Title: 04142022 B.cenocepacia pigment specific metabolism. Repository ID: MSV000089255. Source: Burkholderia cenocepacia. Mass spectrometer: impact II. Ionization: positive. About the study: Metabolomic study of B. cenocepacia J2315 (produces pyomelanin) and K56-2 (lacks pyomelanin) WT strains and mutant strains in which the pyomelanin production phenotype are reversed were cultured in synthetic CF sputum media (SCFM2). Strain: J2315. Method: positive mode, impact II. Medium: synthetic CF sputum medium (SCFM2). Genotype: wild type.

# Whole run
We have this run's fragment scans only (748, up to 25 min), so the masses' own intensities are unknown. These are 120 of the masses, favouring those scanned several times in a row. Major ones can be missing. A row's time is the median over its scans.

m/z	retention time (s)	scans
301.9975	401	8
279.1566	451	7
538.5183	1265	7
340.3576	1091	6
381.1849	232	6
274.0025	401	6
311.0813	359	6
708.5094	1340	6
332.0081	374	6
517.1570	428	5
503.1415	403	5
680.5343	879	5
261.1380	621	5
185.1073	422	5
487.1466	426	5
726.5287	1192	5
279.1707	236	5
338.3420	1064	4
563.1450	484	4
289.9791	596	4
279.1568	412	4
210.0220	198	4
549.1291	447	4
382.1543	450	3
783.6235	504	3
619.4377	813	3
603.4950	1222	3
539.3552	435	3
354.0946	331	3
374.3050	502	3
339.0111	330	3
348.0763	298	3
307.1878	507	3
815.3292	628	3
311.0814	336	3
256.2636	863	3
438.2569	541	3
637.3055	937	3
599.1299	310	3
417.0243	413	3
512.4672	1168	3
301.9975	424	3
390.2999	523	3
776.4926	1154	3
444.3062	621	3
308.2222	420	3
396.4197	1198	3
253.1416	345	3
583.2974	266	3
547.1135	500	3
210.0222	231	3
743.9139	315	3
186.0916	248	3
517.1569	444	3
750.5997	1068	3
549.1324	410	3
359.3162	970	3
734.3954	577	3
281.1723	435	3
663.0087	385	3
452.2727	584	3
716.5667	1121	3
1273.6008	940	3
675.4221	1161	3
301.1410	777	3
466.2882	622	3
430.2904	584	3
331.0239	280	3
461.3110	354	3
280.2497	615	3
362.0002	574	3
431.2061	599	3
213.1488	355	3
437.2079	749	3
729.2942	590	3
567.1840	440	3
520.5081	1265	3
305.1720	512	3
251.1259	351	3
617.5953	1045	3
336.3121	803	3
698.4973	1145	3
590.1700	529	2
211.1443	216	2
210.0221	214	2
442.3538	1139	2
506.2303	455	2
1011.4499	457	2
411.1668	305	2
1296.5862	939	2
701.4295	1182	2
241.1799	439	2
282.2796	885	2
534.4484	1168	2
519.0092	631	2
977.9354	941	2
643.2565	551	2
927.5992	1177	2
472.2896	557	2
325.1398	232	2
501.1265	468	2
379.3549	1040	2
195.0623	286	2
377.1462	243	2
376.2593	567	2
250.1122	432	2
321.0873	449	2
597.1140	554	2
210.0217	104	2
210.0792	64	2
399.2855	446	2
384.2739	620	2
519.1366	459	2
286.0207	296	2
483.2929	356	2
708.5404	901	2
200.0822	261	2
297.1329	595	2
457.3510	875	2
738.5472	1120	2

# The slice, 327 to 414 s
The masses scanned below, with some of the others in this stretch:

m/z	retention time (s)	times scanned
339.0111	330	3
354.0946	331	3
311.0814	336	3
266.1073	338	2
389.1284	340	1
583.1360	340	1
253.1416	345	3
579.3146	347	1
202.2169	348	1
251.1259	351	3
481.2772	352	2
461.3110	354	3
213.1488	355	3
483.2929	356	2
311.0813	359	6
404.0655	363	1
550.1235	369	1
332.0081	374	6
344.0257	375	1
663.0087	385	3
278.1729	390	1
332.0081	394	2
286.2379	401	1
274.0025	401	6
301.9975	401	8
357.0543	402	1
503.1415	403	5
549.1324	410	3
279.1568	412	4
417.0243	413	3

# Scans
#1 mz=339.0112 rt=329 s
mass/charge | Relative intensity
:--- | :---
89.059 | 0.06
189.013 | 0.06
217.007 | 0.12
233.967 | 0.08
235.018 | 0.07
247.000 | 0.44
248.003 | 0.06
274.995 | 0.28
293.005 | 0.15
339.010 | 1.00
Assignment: Tentative composition C13H11N2O5S2+.
Assigned peaks:
- 235.018 C10H7N2O3S+ (C3H4O2S lost)
- 247.000 C11H7N2OS2+ (C2H4O4 lost)
- 274.995 C12H7N2O2S2+ (CH2O2 + H2O lost)
- 293.005 C12H9N2O3S2+ (CH2O2 lost)
- 339.010 C13H11N2O5S2+ (precursor)

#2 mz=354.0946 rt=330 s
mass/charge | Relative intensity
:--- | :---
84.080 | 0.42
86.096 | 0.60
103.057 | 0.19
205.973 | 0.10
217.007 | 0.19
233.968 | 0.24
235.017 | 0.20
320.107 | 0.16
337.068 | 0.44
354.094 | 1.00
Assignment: Mass differences fit NH3 to 337.068. Ranked ion formulas (unconfirmed): C15H20N3O3S2+, score 0.79. Assuming C15H20N3O3S2+: assigned product ions: 337.068 C15H17N2O3S2+, 320.107 C15H18N3O3S+, 235.017 C10H7N2O3S+, 103.057 C5H11S+, 86.096 C5H12N+, 84.080 C5H10N+. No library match.

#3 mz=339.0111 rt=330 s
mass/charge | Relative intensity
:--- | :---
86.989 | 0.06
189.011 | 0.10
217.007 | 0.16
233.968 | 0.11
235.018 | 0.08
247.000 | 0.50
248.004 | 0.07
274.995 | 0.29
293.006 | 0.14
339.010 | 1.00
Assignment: Tentative composition C13H11N2O5S2+.
Assigned peaks:
- 86.989 C3H3OS+
- 189.011 C9H5N2OS+ (C4H6O4S lost)
- 247.000 C11H7N2OS2+ (C2H4O4 lost)
- 274.995 C12H7N2O2S2+ (CH2O2 + H2O lost)
- 339.010 C13H11N2O5S2+ (precursor)

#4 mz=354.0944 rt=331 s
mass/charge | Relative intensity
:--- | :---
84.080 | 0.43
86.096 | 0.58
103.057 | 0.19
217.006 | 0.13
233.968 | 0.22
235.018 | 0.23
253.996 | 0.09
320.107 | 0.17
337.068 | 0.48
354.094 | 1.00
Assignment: Mass differences fit NH3 to 337.068, H2S to 320.107. Ranked ion formulas (unconfirmed): C15H20N3O3S2+, score 0.80. Assuming C15H20N3O3S2+: assigned product ions: 337.068 C15H17N2O3S2+, 320.107 C15H18N3O3S+, 103.057 C5H11S+, 86.096 C5H12N+, 84.080 C5H10N+. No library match.

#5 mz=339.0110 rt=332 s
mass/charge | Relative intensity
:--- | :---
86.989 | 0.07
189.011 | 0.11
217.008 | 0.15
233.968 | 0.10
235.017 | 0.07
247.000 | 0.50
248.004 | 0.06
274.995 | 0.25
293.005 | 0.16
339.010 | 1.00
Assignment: Tentative composition C13H11N2O5S2+.
Assigned peaks:
- 86.989 C3H3OS+
- 189.011 C9H5N2OS+ (C4H6O4S lost)
- 235.017 C10H7N2O3S+ (C3H4O2S lost)
- 247.000 C11H7N2OS2+ (C2H4O4 lost)
- 274.995 C12H7N2O2S2+ (CH2O2 + H2O lost)
- 293.005 C12H9N2O3S2+ (CH2O2 lost)
- 339.010 C13H11N2O5S2+ (precursor)

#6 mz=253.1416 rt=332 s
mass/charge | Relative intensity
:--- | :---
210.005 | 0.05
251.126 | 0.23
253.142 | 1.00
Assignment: Tentative composition C12H22NaO4+.

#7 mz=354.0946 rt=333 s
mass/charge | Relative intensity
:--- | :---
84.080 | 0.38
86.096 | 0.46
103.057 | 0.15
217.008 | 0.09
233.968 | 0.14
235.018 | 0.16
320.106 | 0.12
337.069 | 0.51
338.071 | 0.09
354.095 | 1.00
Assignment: Mass differences fit H2S to 320.106. Small ions: 86.096 C5H12N+, 84.080 C5H10N+. Formula: undetermined. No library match.

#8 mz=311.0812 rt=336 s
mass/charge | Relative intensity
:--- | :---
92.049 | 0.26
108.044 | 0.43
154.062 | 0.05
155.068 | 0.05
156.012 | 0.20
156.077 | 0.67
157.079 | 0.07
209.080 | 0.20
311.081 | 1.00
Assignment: [M+H]+ of C12H14N4O4S, probably Sulfadimethoxine, COc1cc(NS(=O)(=O)c2ccc(N)cc2)nc(OC)n1. Class: Benzene and substituted derivatives.
Possible structures for C12H14N4O4S [M+H]+ (probability):
- 0.76 Sulfadimethoxine, COc1cc(NS(=O)(=O)c2ccc(N)cc2)nc(OC)n1
- 0.09 sulphamoprine, COc1cc(OC)nc(NS(=O)(=O)c2ccc(N)cc2)n1
- 0.05 Sulfadoxine, COc1ncnc(NS(=O)(=O)c2ccc(N)cc2)c1OC
- 0.10 something else
Assigned peaks:
- 92.049 C6H6N+
- 108.044 C6H6NO+
- 156.012 C6H6NO2S+ (C6H9N3O2 lost)
- 156.077 C6H10N3O2+ (C6H5NO2S lost)
- 311.081 C12H15N4O4S+ (precursor)

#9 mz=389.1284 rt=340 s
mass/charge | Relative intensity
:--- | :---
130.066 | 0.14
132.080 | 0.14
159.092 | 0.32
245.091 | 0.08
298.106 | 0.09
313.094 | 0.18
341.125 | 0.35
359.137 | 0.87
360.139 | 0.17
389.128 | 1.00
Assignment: Mass differences fit CH4S to 341.125. Small ions: 132.080 C9H10N+. Formula: undetermined. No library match.

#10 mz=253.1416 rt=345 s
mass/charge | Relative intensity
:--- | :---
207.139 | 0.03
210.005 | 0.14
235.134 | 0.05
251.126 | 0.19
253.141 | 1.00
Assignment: Ion formula C12H22NaO4+; adduct and structure open.

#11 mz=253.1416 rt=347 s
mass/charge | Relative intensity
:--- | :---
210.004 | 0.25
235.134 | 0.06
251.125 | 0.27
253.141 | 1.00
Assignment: Tentative composition C12H22NaO4+.

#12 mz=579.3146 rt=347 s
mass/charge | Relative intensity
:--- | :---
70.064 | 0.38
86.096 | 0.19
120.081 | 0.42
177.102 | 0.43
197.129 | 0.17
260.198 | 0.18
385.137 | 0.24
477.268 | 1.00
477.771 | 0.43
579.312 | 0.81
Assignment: Tentative composition C27H43N6O8+.
Assigned peaks:
- 70.064 C4H8N+
- 86.096 C5H12N+
- 120.081 C8H10N+
- 177.102 C10H13N2O+
- 385.137 C15H21N4O8+ (C12H22N2 lost)
- 579.312 C27H43N6O8+ (precursor)

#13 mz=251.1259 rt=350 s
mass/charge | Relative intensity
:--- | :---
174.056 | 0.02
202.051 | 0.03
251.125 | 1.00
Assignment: Tentative composition C12H20NaO4+. This ion alone may not settle the call.

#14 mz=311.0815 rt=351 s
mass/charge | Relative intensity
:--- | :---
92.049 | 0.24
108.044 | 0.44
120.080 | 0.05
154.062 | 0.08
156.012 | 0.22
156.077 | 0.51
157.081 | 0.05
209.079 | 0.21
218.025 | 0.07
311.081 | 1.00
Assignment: [M+H]+ of C12H14N4O4S, probably Sulfadimethoxine, COc1cc(NS(=O)(=O)c2ccc(N)cc2)nc(OC)n1. Class: Benzene and substituted derivatives.
Possible structures for C12H14N4O4S [M+H]+ (probability):
- 0.76 Sulfadimethoxine, COc1cc(NS(=O)(=O)c2ccc(N)cc2)nc(OC)n1
- 0.09 sulphamoprine, COc1cc(OC)nc(NS(=O)(=O)c2ccc(N)cc2)n1
- 0.05 Sulfadoxine, COc1ncnc(NS(=O)(=O)c2ccc(N)cc2)c1OC
- 0.10 something else
Assigned peaks:
- 92.049 C6H6N+
- 108.044 C6H6NO+
- 120.080 C8H10N+ (C4H5N3O4S lost)
- 154.062 C8H10O3+•
- 156.012 C6H6NO2S+ (C6H9N3O2 lost)
- 156.077 C6H10N3O2+ (C6H5NO2S lost)
- 209.079 C9H11N3O3+•
- 218.025 C9H6N4OS+•
- 311.081 C12H15N4O4S+ (precursor)

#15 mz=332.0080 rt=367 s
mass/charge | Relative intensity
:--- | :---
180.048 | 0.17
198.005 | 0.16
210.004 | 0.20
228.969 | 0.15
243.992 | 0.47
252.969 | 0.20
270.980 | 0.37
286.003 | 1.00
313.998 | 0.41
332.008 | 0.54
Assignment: Mass differences fit H2O to 313.998, CH2O2 to 286.003. Formula: undetermined. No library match.

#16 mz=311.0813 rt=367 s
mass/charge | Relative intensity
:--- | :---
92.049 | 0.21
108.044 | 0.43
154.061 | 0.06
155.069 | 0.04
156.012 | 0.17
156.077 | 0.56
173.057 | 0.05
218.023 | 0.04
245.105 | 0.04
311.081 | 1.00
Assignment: Sulfadimethoxine, C12H14N4O4S, [M+H]+, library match (level 2). SMILES c1c(NS(=O)(=O)c2ccc(N)cc2)nc(OC)nc1OC Could also be Sulfadoxine (COc1ncnc(NS(=O)(=O)c2ccc(N)cc2)c1OC). (Benzene and substituted derivatives).
Assigned peaks:
- 92.049 C6H6N+
- 108.044 C6H6NO+
- 154.061 C6H8N3O2+ (C6H7NO2S lost)
- 156.012 C6H6NO2S+ (C6H9N3O2 lost)
- 156.077 C6H10N3O2+ (C6H5NO2S lost)
- 218.023 C6H8N3O4S+ (C6H7N lost)
- 311.081 C12H15N4O4S+ (precursor)

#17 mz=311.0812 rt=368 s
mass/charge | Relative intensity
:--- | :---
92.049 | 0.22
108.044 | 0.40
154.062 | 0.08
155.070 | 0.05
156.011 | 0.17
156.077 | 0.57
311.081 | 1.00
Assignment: [M+H]+ of C12H14N4O4S, probably Sulfadimethoxine, COc1cc(NS(=O)(=O)c2ccc(N)cc2)nc(OC)n1. Class: Benzene and substituted derivatives.
Possible structures for C12H14N4O4S [M+H]+ (probability):
- 0.77 Sulfadimethoxine, COc1cc(NS(=O)(=O)c2ccc(N)cc2)nc(OC)n1
- 0.09 sulphamoprine, COc1cc(OC)nc(NS(=O)(=O)c2ccc(N)cc2)n1
- 0.05 Sulfadoxine, COc1ncnc(NS(=O)(=O)c2ccc(N)cc2)c1OC
- 0.09 something else
Assigned peaks:
- 92.049 C6H6N+
- 108.044 C6H6NO+
- 154.062 C8H10O3+•
- 155.070 C8H11O3+ (C4H4N4OS lost)
- 156.011 C6H6NO2S+ (C6H9N3O2 lost)
- 311.081 C12H15N4O4S+ (precursor)

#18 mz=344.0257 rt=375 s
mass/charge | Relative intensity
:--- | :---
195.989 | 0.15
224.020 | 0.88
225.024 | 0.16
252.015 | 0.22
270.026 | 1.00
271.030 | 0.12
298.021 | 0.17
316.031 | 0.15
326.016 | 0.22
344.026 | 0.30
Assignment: Mass differences fit C2H2O3 to 270.026. Ranked ion formulas (unconfirmed): C9H12N3NaO8P+, score 0.52; C13H14NO6S2+, score 0.47. If right, neutral C9H12N3O8P, [M+Na]+. Assuming C9H12N3NaO8P+: assigned ions: 326.016 C9H10N3NaO7P+, 316.031 C8H12N3NaO7P+. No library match.

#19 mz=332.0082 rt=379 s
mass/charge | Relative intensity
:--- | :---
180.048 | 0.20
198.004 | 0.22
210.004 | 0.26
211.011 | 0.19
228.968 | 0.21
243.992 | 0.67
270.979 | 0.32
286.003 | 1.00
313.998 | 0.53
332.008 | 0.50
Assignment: Mass differences fit H2O to 313.998, CH2O2 to 286.003. Formula: undetermined. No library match.

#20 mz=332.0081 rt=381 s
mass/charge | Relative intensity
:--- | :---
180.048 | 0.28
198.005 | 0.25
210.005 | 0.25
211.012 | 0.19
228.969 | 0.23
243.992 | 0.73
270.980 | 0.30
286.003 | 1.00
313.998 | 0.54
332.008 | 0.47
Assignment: Mass differences fit H2O to 313.998, CH2O2 to 286.003. Formula: undetermined. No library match.

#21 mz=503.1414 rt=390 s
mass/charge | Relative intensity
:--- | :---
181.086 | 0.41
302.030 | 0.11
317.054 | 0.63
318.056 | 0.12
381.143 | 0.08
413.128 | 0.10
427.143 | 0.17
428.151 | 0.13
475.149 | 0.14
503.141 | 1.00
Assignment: Ion C23H27N4O5S2+, likely [M+H]+ of C23H26N4O5S2; structure open.
Assigned peaks:
- 181.086 C10H13O3+
- 302.030 C15H12NO2S2+
- 317.054 C16H15NO2S2+•
- 503.141 C23H27N4O5S2+ (precursor)

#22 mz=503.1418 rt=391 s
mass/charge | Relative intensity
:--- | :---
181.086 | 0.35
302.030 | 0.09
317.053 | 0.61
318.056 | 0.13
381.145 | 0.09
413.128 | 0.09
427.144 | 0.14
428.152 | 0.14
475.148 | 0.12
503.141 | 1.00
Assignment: Ion C23H27N4O5S2+, likely [M+H]+ of C23H26N4O5S2; structure open.
Assigned peaks:
- 181.086 C10H13O3+
- 302.030 C15H12NO2S2+
- 475.148 C22H27N4O4S2+ (CO lost)
- 503.141 C23H27N4O5S2+ (precursor)

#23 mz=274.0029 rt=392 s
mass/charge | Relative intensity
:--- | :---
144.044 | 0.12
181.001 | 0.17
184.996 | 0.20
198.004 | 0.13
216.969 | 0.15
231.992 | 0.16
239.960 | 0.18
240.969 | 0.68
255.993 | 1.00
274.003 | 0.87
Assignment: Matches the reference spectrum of 7-hydroxy-5,8-bis(methylsulanyl)-4H-1,4-benzothiazin-3-one. Formula C10H11NO2S3, ion [M+H]+, structure CSc1cc(O)c(SC)c2c1NC(=O)CS2. Compound class: Benzothiazines.
Assigned peaks:
- 181.001 C8H7NS2+•
- 184.996 C7H7NOS2+•
- 198.004 C8H8NOS2+ (C2H4OS lost)
- 216.969 C7H7NOS3+•
- 231.992 C8H10NOS3+ (C2H2O lost)
- 239.960 C9H6NOS3+
- 240.969 C9H7NOS3+•
- 274.003 C10H12NO2S3+ (precursor)

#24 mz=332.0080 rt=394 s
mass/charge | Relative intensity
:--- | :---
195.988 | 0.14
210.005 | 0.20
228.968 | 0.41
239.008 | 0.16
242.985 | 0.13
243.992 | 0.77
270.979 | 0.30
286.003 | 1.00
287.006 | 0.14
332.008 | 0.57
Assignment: Mass differences fit CH2O2 to 286.003. Formula: undetermined. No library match.

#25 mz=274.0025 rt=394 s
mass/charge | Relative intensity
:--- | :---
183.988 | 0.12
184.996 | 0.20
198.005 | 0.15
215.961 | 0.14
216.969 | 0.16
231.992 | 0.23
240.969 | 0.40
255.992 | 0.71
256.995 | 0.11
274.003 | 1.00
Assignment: [M+H]+, C10H11NO2S3, CSc1cc(O)c(SC)c2c1NC(=O)CS2, 7-hydroxy-5,8-bis(methylsulanyl)-4H-1,4-benzothiazin-3-one [level 2]. Belongs to Organoheterocyclic compounds / Benzothiazines.
Assigned peaks:
- 183.988 C7H6NOS2+ (C3H6OS lost)
- 184.996 C7H7NOS2+•
- 215.961 C7H6NOS3+ (C3H6O lost)
- 216.969 C7H7NOS3+•
- 231.992 C8H10NOS3+ (C2H2O lost)
- 240.969 C9H7NOS3+•
- 255.992 C10H10NOS3+ (H2O lost)
- 274.003 C10H12NO2S3+ (precursor)

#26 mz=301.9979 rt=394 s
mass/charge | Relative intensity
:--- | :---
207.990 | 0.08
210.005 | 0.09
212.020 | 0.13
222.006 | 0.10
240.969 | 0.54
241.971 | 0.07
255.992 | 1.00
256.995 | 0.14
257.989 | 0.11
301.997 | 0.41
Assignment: Reads as metal adduct ion.

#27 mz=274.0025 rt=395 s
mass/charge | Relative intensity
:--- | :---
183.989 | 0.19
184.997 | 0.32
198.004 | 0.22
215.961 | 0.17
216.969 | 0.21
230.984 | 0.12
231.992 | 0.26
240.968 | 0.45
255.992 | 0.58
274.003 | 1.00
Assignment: Level 2: 7-hydroxy-5,8-bis(methylsulanyl)-4H-1,4-benzothiazin-3-one | C10H11NO2S3 | [M+H]+ | CSc1cc(O)c(SC)c2c1NC(=O)CS2. Class: Benzothiazines.
Assigned peaks:
- 183.989 C7H6NOS2+ (C3H6OS lost)
- 184.997 C7H7NOS2+•
- 198.004 C8H8NOS2+ (C2H4OS lost)
- 215.961 C7H6NOS3+ (C3H6O lost)
- 216.969 C7H7NOS3+•
- 230.984 C8H9NOS3+•
- 231.992 C8H10NOS3+ (C2H2O lost)
- 240.968 C9H7NOS3+•
- 255.992 C10H10NOS3+ (H2O lost)
- 274.003 C10H12NO2S3+ (precursor)

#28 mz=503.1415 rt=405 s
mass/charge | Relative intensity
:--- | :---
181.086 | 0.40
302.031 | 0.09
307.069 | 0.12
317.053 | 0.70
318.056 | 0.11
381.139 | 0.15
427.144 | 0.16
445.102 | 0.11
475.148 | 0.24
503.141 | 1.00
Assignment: Ion C23H27N4O5S2+, likely [M+H]+ of C23H26N4O5S2; structure open.
Assigned peaks:
- 181.086 C10H13O3+
- 302.031 C15H12NO2S2+
- 445.102 C22H23NO5S2+•
- 475.148 C22H27N4O4S2+ (CO lost)
- 503.141 C23H27N4O5S2+ (precursor)

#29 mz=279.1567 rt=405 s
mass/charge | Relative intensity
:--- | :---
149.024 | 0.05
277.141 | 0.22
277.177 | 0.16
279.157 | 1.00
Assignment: Ion formula C14H24NaO4+; adduct and structure open. This scan alone may not settle the call.

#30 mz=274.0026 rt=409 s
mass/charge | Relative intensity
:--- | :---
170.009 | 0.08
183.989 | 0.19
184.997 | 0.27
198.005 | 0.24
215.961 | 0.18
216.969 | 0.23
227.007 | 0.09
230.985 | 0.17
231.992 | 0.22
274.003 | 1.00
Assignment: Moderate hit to 7-hydroxy-5,8-bis(methylsulanyl)-4H-1,4-benzothiazin-3-one, C1(=O)CSc2c(c(SC)cc(O)c2SC)N1; C10H11NO2S3 as [M+H]+. The formula is firmer than the structure. Belongs to Organoheterocyclic compounds / Benzothiazines.
Assigned peaks:
- 170.009 C7H8NS2+ (C3H4O2S lost)
- 183.989 C7H6NOS2+ (C3H6OS lost)
- 184.997 C7H7NOS2+•
- 198.005 C8H8NOS2+ (C2H4OS lost)
- 215.961 C7H6NOS3+ (C3H6O lost)
- 216.969 C7H7NOS3+•
- 227.007 C9H9NO2S2+•
- 231.992 C8H10NOS3+ (C2H2O lost)
- 274.003 C10H12NO2S3+ (precursor)

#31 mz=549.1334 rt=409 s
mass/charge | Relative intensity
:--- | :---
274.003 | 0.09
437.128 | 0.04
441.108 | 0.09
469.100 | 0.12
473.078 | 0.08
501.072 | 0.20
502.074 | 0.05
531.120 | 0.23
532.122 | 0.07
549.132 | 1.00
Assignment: Level 4: C27H14F2N10O2 | [M+H]+.
Assigned peaks:
- 437.128 C23H14FN8O+ (C4HFN2O lost)
- 531.120 C27H13F2N10O+ (H2O lost)
- 549.132 C27H15F2N10O2+ (precursor)

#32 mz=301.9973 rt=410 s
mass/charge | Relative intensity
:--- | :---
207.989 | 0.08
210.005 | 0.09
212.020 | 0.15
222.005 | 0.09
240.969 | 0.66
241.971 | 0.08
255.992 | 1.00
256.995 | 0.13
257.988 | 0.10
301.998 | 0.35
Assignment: Reads as metal adduct ion.

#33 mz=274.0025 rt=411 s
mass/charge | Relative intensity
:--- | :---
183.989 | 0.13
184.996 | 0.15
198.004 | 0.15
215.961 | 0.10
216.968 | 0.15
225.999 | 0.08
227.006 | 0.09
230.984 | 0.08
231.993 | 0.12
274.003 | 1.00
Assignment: Level 3: C10H11NO2S3 | [M+H]+ | 7-hydroxy-5,8-bis(methylsulanyl)-4H-1,4-benzothiazin-3-one or isomer | CSc1cc(O)c(SC)c2c1NC(=O)CS2. Class: Benzothiazines.
Assigned peaks:
- 183.989 C7H6NOS2+ (C3H6OS lost)
- 184.996 C7H7NOS2+•
- 198.004 C8H8NOS2+ (C2H4OS lost)
- 215.961 C7H6NOS3+ (C3H6O lost)
- 216.968 C7H7NOS3+•
- 225.999 C9H8NO2S2+ (CH4S lost)
- 227.006 C9H9NO2S2+•
- 230.984 C8H9NOS3+•
- 231.993 C8H10NOS3+ (C2H2O lost)
- 274.003 C10H12NO2S3+ (precursor)

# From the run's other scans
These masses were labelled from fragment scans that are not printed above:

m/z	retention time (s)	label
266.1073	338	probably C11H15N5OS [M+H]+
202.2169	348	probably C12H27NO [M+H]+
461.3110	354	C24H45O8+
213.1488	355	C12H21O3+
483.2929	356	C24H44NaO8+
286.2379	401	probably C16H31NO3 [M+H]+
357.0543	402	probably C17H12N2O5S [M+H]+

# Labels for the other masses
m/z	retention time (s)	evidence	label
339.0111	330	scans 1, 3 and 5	tentatively C13H11N2O5S2+
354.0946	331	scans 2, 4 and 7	no label
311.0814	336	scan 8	likely Sulfadimethoxine, C12H14N4O4S [M+H]+, often an added standard
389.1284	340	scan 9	no label
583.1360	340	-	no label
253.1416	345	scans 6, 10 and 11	tentatively C12H22NaO4+
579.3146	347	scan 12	tentatively C27H43N6O8+
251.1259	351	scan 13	tentatively C12H20NaO4+
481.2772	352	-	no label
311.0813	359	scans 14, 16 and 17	likely Sulfadimethoxine, C12H14N4O4S [M+H]+, often an added standard
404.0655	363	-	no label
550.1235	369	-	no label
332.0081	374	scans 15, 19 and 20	no label
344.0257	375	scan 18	no label
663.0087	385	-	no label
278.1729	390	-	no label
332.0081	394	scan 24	no label
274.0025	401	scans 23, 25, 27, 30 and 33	putatively 7-hydroxy-5,8-bis(methylsulanyl)-4H-1,4-benzothiazin-3-one, C10H11NO2S3 [M+H]+
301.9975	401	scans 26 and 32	probably a metal adduct ion
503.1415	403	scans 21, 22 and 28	probably C23H26N4O5S2 [M+H]+
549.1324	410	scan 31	probably C27H14F2N10O2 [M+H]+
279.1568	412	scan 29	probably C14H24NaO4+
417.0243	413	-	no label